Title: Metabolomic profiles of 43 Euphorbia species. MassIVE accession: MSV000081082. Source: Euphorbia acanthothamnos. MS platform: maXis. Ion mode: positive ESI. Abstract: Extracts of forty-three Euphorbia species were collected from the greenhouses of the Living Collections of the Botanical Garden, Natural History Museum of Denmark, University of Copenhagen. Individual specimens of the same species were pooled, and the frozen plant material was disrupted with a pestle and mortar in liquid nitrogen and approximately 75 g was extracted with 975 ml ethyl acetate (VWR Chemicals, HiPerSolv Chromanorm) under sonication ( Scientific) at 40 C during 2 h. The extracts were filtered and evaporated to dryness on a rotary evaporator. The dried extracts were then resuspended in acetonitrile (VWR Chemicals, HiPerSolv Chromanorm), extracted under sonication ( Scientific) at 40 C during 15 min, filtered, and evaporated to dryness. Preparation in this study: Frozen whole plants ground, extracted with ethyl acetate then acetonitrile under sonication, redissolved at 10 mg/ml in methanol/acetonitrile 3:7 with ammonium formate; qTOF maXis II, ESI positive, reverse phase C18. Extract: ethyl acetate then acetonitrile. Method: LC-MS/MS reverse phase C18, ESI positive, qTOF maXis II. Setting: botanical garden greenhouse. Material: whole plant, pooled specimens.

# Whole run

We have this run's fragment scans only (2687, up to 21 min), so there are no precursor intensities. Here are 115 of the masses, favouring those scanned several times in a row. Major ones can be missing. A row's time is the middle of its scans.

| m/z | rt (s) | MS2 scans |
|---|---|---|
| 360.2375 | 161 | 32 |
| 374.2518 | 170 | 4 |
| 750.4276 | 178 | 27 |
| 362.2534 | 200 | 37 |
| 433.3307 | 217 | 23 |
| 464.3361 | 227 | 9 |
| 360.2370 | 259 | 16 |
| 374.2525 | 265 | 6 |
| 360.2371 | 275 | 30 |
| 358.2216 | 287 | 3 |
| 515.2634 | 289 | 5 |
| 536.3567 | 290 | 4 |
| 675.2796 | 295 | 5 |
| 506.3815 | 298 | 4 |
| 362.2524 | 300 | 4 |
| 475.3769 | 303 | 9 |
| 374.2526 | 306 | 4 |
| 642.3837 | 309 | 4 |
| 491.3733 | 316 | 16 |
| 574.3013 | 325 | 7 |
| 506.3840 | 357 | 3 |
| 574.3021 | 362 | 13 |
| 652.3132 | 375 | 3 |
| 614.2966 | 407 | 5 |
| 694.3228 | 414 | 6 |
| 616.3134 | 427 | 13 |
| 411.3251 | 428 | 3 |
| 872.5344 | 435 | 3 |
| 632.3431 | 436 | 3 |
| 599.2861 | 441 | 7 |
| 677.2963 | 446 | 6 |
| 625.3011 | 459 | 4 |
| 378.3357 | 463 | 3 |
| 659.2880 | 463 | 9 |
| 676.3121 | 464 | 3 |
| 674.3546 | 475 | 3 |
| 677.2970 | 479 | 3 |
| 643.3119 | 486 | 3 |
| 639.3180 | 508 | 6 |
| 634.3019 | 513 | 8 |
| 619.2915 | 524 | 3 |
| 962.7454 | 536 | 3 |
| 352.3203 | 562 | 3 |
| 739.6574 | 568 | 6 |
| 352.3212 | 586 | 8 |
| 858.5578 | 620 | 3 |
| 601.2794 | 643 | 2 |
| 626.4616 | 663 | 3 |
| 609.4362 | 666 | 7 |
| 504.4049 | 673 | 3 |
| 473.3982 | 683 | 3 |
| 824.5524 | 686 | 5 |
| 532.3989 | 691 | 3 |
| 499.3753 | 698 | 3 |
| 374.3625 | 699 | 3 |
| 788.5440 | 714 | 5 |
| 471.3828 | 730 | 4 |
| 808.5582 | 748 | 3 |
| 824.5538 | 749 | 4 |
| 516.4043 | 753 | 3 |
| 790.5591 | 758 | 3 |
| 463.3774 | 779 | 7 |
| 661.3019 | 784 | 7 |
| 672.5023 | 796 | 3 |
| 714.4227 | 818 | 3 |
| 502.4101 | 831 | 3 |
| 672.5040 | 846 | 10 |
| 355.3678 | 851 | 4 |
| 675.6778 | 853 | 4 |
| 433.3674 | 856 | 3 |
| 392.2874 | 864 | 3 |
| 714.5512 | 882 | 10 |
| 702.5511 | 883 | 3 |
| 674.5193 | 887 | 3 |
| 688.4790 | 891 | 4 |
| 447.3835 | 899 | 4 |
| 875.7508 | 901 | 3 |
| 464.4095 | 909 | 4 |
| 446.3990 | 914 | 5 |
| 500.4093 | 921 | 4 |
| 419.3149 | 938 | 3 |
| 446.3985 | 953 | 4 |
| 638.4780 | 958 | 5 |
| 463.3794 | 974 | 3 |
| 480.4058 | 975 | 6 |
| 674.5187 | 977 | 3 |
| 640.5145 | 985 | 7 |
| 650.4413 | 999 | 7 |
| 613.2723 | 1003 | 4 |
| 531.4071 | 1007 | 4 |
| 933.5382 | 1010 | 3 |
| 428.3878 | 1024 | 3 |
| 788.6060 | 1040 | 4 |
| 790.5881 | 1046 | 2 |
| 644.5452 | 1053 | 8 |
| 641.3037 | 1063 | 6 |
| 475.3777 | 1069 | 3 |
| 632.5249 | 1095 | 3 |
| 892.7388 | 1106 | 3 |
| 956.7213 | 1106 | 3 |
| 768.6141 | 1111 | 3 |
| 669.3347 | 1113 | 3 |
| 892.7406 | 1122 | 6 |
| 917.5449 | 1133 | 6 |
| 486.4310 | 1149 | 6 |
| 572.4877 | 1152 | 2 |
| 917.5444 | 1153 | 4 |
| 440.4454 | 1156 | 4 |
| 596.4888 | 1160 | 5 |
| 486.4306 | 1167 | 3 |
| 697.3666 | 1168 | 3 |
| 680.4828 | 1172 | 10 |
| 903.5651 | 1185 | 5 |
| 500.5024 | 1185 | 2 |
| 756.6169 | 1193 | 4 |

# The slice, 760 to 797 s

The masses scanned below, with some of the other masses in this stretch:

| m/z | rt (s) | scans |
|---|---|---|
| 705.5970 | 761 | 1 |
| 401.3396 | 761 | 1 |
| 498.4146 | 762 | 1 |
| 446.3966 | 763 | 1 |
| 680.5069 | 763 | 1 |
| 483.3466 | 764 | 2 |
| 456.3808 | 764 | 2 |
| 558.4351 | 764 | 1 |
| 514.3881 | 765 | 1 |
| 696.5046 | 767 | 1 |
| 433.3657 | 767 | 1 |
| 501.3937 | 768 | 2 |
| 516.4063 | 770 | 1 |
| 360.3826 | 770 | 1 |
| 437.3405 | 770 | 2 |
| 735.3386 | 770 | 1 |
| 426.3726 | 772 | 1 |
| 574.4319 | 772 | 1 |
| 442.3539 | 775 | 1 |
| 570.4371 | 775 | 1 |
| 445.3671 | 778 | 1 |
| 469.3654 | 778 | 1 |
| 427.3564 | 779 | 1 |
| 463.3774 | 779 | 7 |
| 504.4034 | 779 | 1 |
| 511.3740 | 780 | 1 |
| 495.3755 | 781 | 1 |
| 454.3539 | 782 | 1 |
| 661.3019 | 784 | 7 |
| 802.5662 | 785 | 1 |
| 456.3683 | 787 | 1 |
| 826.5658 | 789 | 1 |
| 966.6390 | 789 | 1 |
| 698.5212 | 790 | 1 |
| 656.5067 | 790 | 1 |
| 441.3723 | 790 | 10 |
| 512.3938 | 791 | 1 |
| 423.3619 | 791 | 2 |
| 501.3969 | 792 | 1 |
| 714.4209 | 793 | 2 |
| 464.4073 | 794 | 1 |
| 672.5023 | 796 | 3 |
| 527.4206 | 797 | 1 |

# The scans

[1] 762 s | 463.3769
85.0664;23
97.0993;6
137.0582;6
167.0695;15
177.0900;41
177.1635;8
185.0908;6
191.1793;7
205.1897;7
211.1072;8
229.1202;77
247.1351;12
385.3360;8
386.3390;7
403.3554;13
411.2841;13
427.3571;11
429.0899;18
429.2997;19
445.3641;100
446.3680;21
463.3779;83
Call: C29H51O4+; most likely C29H50O4 as [M+H]+. No structure assigned.
Chance of each structure for C29H50O4 [M+H]+: Alpha-Tocospiro A, CC(=O)C1(O)C(C)=C(C)C(=O)C12CCC(C)(CCCC(C)CCCC(C)CCCC(C)C)O2 (0.13); CC1=C(CCC(C)(O)CCCC(C)CCCC(C)CCCC(C)C)C(=O)C2(C)OC2(C)C1=O (0.05); CC(=O)C12OC(C)(CCCC(C)CCCC(C)CCCC(C)C)CCC1(O)C(=O)C(C)=C2C (0.05); none of these (0.77)
Annotated peaks: 463.3779: C29H51O4+ (precursor); 445.3641: C29H49O3+ (H2O lost); 403.3554: C27H47O2+ (C2H4O2 lost); 229.1202: C15H17O2+; 177.1635: C13H21+; 177.0900: C11H13O2+; 167.0695: C9H11O3+; 137.0582: C8H9O2+

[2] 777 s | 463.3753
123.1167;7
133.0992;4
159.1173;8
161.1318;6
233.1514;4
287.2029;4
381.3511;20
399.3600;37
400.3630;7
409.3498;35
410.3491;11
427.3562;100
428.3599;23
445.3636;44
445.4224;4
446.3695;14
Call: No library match. Tentative formulas, best first: C29H51O4+, score 0.81. If C29H51O4+: fragment formulas: 445.3636 C29H49O3+, 427.3562 C29H47O2+, 399.3600 C28H47O+, 233.1514 C15H21O2+, 123.1167 C9H15+. Neutral losses: H2O to 445.3636.

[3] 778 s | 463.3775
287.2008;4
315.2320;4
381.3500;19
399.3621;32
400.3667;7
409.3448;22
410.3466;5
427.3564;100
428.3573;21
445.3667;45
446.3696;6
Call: C29H51O4+; most likely C29H50O4 as [M+H]+. No structure assigned.

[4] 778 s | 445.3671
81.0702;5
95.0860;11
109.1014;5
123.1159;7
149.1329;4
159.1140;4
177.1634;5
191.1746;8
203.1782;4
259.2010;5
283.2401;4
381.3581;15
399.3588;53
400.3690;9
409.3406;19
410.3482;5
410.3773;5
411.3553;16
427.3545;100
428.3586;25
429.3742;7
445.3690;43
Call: C29H49O3+; most likely C29H48O3 as [M+H]+. No structure assigned.
Chance of each structure for C29H48O3 [M+H]+: 4alpha-carboxy-4beta-methyl-5alpha-cholest-8-en-3beta-ol, CC(C)CCCC(C)C1CCC2C3=C(CCC21C)C1(C)CCC(O)C(C)(C(=O)O)C1CC3 (0.13); none of these (0.87)
Annotated peaks: 445.3690: C29H49O3+ (precursor); 427.3545: C29H47O2+ (H2O lost); 399.3588: C28H47O+ (CH2O2 lost); 283.2401: C21H31+ (C8H18O3 lost); 203.1782: C15H23+; 177.1634: C13H21+; 123.1159: C9H15+; 109.1014: C8H13+; 81.0702: C6H9+

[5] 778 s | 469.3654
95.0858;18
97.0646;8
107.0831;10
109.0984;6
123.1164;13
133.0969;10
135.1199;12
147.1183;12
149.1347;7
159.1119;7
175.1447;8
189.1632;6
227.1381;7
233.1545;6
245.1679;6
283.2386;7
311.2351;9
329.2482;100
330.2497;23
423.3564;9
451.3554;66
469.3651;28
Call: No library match. No confident formula. By mass alone: 159.1119 C7H15N2O2+, 123.1164 C9H15+, 97.0646 C6H9O+.

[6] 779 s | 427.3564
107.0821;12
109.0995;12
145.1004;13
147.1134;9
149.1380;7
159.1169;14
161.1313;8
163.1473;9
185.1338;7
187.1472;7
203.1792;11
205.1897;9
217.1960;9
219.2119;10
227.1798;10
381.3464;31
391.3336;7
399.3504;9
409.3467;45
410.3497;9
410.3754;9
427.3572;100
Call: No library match. No confident formula. Neutral losses: 2 H2O to 391.3336. By mass alone: 163.1473 C12H19+, 149.1380 C5H17N4O+, 145.1004 C11H13+.

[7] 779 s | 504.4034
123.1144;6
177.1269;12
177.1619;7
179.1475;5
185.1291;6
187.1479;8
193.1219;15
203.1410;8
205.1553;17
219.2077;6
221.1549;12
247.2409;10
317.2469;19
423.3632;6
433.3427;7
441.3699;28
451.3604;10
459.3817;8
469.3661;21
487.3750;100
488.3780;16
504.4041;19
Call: C31H54NO4+; most likely C31H50O4 as [M+NH4]+. No structure assigned.
Annotated peaks: 504.4041: C31H54NO4+ (precursor); 487.3750: C31H51O4+ (NH3 lost); 469.3661: C31H49O3+ (H2O + NH3 lost); 459.3817: C30H51O3+ (CH3NO lost); 441.3699: C30H49O2+ (CH5NO2 lost); 433.3427: C31H45O+; 317.2469: C21H33O2+ (C10H21NO2 lost); 247.2409: C18H31+; 203.1410: C14H19O+; 193.1219: C12H17O2+; 187.1479: C14H19+; 177.1619: C13H21+; 177.1269: C12H17O+

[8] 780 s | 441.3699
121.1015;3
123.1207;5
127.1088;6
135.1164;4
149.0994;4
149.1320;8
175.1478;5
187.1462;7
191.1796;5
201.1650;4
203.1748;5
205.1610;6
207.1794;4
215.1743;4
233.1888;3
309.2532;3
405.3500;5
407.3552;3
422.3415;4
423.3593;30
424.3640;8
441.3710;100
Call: Ion formula C30H49O2+; adduct and structure open. This scan alone may not settle the call.

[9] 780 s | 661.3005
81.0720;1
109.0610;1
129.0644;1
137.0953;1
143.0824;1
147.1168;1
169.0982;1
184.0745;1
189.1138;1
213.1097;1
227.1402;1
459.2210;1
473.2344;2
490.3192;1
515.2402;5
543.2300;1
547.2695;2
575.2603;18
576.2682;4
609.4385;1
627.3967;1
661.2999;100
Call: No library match. No confident formula. Neutral losses: C6H10O4 to 515.2402. By mass alone: 129.0644 C5H9N2O2+.

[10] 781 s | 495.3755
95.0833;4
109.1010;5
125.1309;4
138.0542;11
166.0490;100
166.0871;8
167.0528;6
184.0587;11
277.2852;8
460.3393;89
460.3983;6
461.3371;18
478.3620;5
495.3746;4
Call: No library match. No confident formula. By mass alone: 138.0542 C7H8NO2+, 109.1010 C8H13+.

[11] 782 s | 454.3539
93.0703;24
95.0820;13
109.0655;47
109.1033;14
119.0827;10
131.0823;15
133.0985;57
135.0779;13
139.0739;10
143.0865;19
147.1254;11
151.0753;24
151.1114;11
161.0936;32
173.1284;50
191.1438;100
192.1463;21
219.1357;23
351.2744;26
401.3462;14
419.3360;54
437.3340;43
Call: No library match. No confident formula. By mass alone: 151.1114 C10H15O+.

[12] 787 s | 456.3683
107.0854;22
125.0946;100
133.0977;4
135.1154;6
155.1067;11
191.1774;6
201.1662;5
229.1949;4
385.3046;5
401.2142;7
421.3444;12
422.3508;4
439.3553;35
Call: Tentative composition C26H50NO5+.
Annotated peaks: 191.1774: C14H23+; 135.1154: C10H15+; 125.0946: C8H13O+; 107.0854: C8H11+

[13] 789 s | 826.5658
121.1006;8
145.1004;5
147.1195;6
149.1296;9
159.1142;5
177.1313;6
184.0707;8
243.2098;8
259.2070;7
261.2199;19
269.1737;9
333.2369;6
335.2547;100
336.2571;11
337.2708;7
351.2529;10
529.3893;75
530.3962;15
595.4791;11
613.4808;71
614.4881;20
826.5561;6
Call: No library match. No confident formula. By mass alone: 145.1004 C11H13+.

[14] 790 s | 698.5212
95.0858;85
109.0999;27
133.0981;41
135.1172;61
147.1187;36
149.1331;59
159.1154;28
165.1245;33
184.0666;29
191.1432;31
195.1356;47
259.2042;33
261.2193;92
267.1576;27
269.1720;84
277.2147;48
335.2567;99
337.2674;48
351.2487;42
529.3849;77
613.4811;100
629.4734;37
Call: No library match. No confident formula. By mass alone: 159.1154 C12H15+, 109.0999 C8H13+.

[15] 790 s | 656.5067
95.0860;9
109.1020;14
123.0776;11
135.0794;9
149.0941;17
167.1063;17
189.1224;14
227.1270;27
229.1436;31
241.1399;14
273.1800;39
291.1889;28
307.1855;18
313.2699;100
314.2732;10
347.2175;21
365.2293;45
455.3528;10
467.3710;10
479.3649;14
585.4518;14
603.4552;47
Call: Ion formula C37H70NO8+; adduct and structure open. Some main peaks are unassigned, so the spectrum may be mixed.

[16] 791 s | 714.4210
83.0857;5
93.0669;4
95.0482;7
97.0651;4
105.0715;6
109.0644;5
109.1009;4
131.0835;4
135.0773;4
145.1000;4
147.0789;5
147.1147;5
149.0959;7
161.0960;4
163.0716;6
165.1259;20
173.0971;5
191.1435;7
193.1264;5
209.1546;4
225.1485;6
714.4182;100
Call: Tentative composition C40H60NO10+.

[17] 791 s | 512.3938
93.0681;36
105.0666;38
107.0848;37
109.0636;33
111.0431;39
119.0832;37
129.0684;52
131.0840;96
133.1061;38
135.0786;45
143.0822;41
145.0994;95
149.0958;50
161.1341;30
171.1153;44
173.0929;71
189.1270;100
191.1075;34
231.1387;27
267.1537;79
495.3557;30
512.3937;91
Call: Tentative composition C29H54NO6+.

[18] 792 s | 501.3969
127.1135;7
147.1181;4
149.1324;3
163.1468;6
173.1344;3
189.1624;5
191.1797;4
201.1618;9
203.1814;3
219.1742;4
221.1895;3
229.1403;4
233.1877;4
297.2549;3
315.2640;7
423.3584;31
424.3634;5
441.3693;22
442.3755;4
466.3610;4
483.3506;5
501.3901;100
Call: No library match. No confident formula. By mass alone: 163.1468 C12H19+.

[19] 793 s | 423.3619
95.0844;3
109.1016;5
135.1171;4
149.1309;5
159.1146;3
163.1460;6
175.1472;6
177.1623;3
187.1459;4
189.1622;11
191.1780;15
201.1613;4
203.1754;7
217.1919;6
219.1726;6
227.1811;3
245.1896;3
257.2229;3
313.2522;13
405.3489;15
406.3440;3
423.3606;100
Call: Ion formula C30H47O+; adduct and structure open. Possibly formed in the source.

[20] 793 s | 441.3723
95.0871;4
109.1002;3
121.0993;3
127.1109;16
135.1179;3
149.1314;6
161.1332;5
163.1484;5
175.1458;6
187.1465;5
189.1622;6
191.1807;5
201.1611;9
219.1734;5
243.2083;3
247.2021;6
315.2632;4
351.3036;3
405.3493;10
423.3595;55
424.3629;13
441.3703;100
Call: Tentatively Soyaspongenol C, CC1(C)C=CC2(C)CCC3(C)C(=CCC4C5(C)CCC(O)C(C)(CO)C5CCC43C)C2C1 or a related isomer (C30H48O2, [M+H]+).
Chance of each structure for C30H48O2 [M+H]+: Soyaspongenol C, CC1(C)C=CC2(C)CCC3(C)C(=CCC4C5(C)CCC(O)C(C)(CO)C5CCC43C)C2C1 (0.26); CC1(C)CCC23CCC4(C)C(CCC5C6(C)CC(=O)CC(C)(C)C6CCC54C)C2C1OC3 (0.11); allobetulone, CC1(C)CCC23CCC4(C)C(CCC5C6(C)CCC(=O)C(C)(C)C6CCC54C)C2C1OC3 (0.08); none of these (0.55)
Annotated peaks: 441.3703: C30H49O2+ (precursor); 423.3595: C30H47O+ (H2O lost); 405.3493: C30H45+ (2 H2O lost); 351.3036: C26H39+ (C4H10O2 lost); 243.2083: C18H27+ (C12H22O2 lost); 219.1734: C15H23O+; 189.1622: C14H21+; 187.1465: C14H19+; 149.1314: C11H17+; 127.1109: C8H15O+; 109.1002: C8H13+

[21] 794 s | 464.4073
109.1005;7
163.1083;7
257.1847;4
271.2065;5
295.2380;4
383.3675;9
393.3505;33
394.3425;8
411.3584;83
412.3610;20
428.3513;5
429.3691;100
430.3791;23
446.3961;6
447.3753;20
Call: C29H54NO3+; most likely C29H50O3 as [M+NH4]+. No structure assigned.
Annotated peaks: 446.3961: C29H52NO2+ (H2O lost); 430.3791: C29H50O2+•; 429.3691: C29H49O2+ (H2O + NH3 lost); 411.3584: C29H47O+ (2 H2O + NH3 lost); 394.3425: C28H44N+; 393.3505: C29H45+; 109.1005: C8H13+

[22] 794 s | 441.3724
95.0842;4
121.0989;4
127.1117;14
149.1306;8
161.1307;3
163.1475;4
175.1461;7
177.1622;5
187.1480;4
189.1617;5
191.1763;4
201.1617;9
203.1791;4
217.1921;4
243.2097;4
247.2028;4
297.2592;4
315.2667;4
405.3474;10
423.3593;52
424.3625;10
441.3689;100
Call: Tentatively Soyaspongenol C, CC1(C)C=CC2(C)CCC3(C)C(=CCC4C5(C)CCC(O)C(C)(CO)C5CCC43C)C2C1 or a related isomer (C30H48O2, [M+H]+). Class: Prenol lipids.
Chance of each structure for C30H48O2 [M+H]+: Soyaspongenol C, CC1(C)C=CC2(C)CCC3(C)C(=CCC4C5(C)CCC(O)C(C)(CO)C5CCC43C)C2C1 (0.26); CC1(C)CCC23CCC4(C)C(CCC5C6(C)CC(=O)CC(C)(C)C6CCC54C)C2C1OC3 (0.11); allobetulone, CC1(C)CCC23CCC4(C)C(CCC5C6(C)CCC(=O)C(C)(C)C6CCC54C)C2C1OC3 (0.08); none of these (0.55)
Annotated peaks: 441.3689: C30H49O2+ (precursor); 423.3593: C30H47O+ (H2O lost); 405.3474: C30H45+ (2 H2O lost); 315.2667: C22H35O+ (C8H14O lost); 243.2097: C18H27+ (C12H22O2 lost); 203.1791: C15H23+; 201.1617: C15H21+; 189.1617: C14H21+; 177.1622: C13H21+; 175.1461: C13H19+; 163.1475: C12H19+; 149.1306: C11H17+; 127.1117: C8H15O+; 95.0842: C7H11+

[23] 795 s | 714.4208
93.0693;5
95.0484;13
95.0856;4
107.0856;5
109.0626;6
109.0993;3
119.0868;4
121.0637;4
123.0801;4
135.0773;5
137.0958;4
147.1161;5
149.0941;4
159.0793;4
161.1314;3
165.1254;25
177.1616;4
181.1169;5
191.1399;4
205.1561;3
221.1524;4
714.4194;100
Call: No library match. No confident formula. By mass alone: 147.1161 C11H15+, 137.0958 C9H13O+, 123.0801 C8H11O+, 95.0856 C7H11+, 95.0484 C6H7O+, 93.0693 C7H9+.

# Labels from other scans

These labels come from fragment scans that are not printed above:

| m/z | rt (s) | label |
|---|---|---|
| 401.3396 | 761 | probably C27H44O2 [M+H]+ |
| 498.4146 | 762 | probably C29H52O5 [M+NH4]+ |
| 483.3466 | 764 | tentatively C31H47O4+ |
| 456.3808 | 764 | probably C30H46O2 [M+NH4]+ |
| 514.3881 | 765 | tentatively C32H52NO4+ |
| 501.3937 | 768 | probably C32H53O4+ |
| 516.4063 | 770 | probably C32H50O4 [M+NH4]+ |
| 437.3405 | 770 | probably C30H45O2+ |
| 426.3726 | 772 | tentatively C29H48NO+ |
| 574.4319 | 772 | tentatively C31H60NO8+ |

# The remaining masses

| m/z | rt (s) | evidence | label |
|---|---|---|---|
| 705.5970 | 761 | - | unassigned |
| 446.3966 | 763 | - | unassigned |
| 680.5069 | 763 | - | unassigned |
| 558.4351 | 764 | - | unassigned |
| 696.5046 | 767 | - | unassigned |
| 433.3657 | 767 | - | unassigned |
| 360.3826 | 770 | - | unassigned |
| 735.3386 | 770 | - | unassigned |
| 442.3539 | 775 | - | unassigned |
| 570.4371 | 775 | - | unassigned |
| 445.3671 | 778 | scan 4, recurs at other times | probably C29H48O3 [M+H]+ (perhaps background, or a peak's tail) |
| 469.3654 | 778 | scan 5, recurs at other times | unassigned (perhaps background, or a peak's tail) |
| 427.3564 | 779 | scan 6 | unassigned |
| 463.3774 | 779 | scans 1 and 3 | probably C29H50O4 [M+H]+ |
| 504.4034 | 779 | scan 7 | probably C31H50O4 [M+NH4]+ |
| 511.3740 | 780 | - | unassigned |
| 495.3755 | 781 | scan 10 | unassigned |
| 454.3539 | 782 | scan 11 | unassigned |
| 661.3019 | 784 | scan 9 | unassigned |
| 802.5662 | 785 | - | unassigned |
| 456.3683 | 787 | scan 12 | tentatively C26H50NO5+ |
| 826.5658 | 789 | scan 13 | unassigned |
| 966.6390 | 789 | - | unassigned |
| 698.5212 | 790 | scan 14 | unassigned |
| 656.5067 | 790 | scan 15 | probably C37H70NO8+ (the spectrum may be mixed) |
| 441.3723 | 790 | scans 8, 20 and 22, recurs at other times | tentatively Soyaspongenol C or an isomer, C30H48O2 [M+H]+ (perhaps background, or a peak's tail) |
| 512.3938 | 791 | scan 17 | tentatively C29H54NO6+ |
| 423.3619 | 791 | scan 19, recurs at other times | probably C30H47O+ (perhaps background, or a peak's tail) |
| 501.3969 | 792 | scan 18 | unassigned |
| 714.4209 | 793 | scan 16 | tentatively C40H60NO10+ |
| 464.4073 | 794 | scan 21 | probably C29H50O3 [M+NH4]+ |
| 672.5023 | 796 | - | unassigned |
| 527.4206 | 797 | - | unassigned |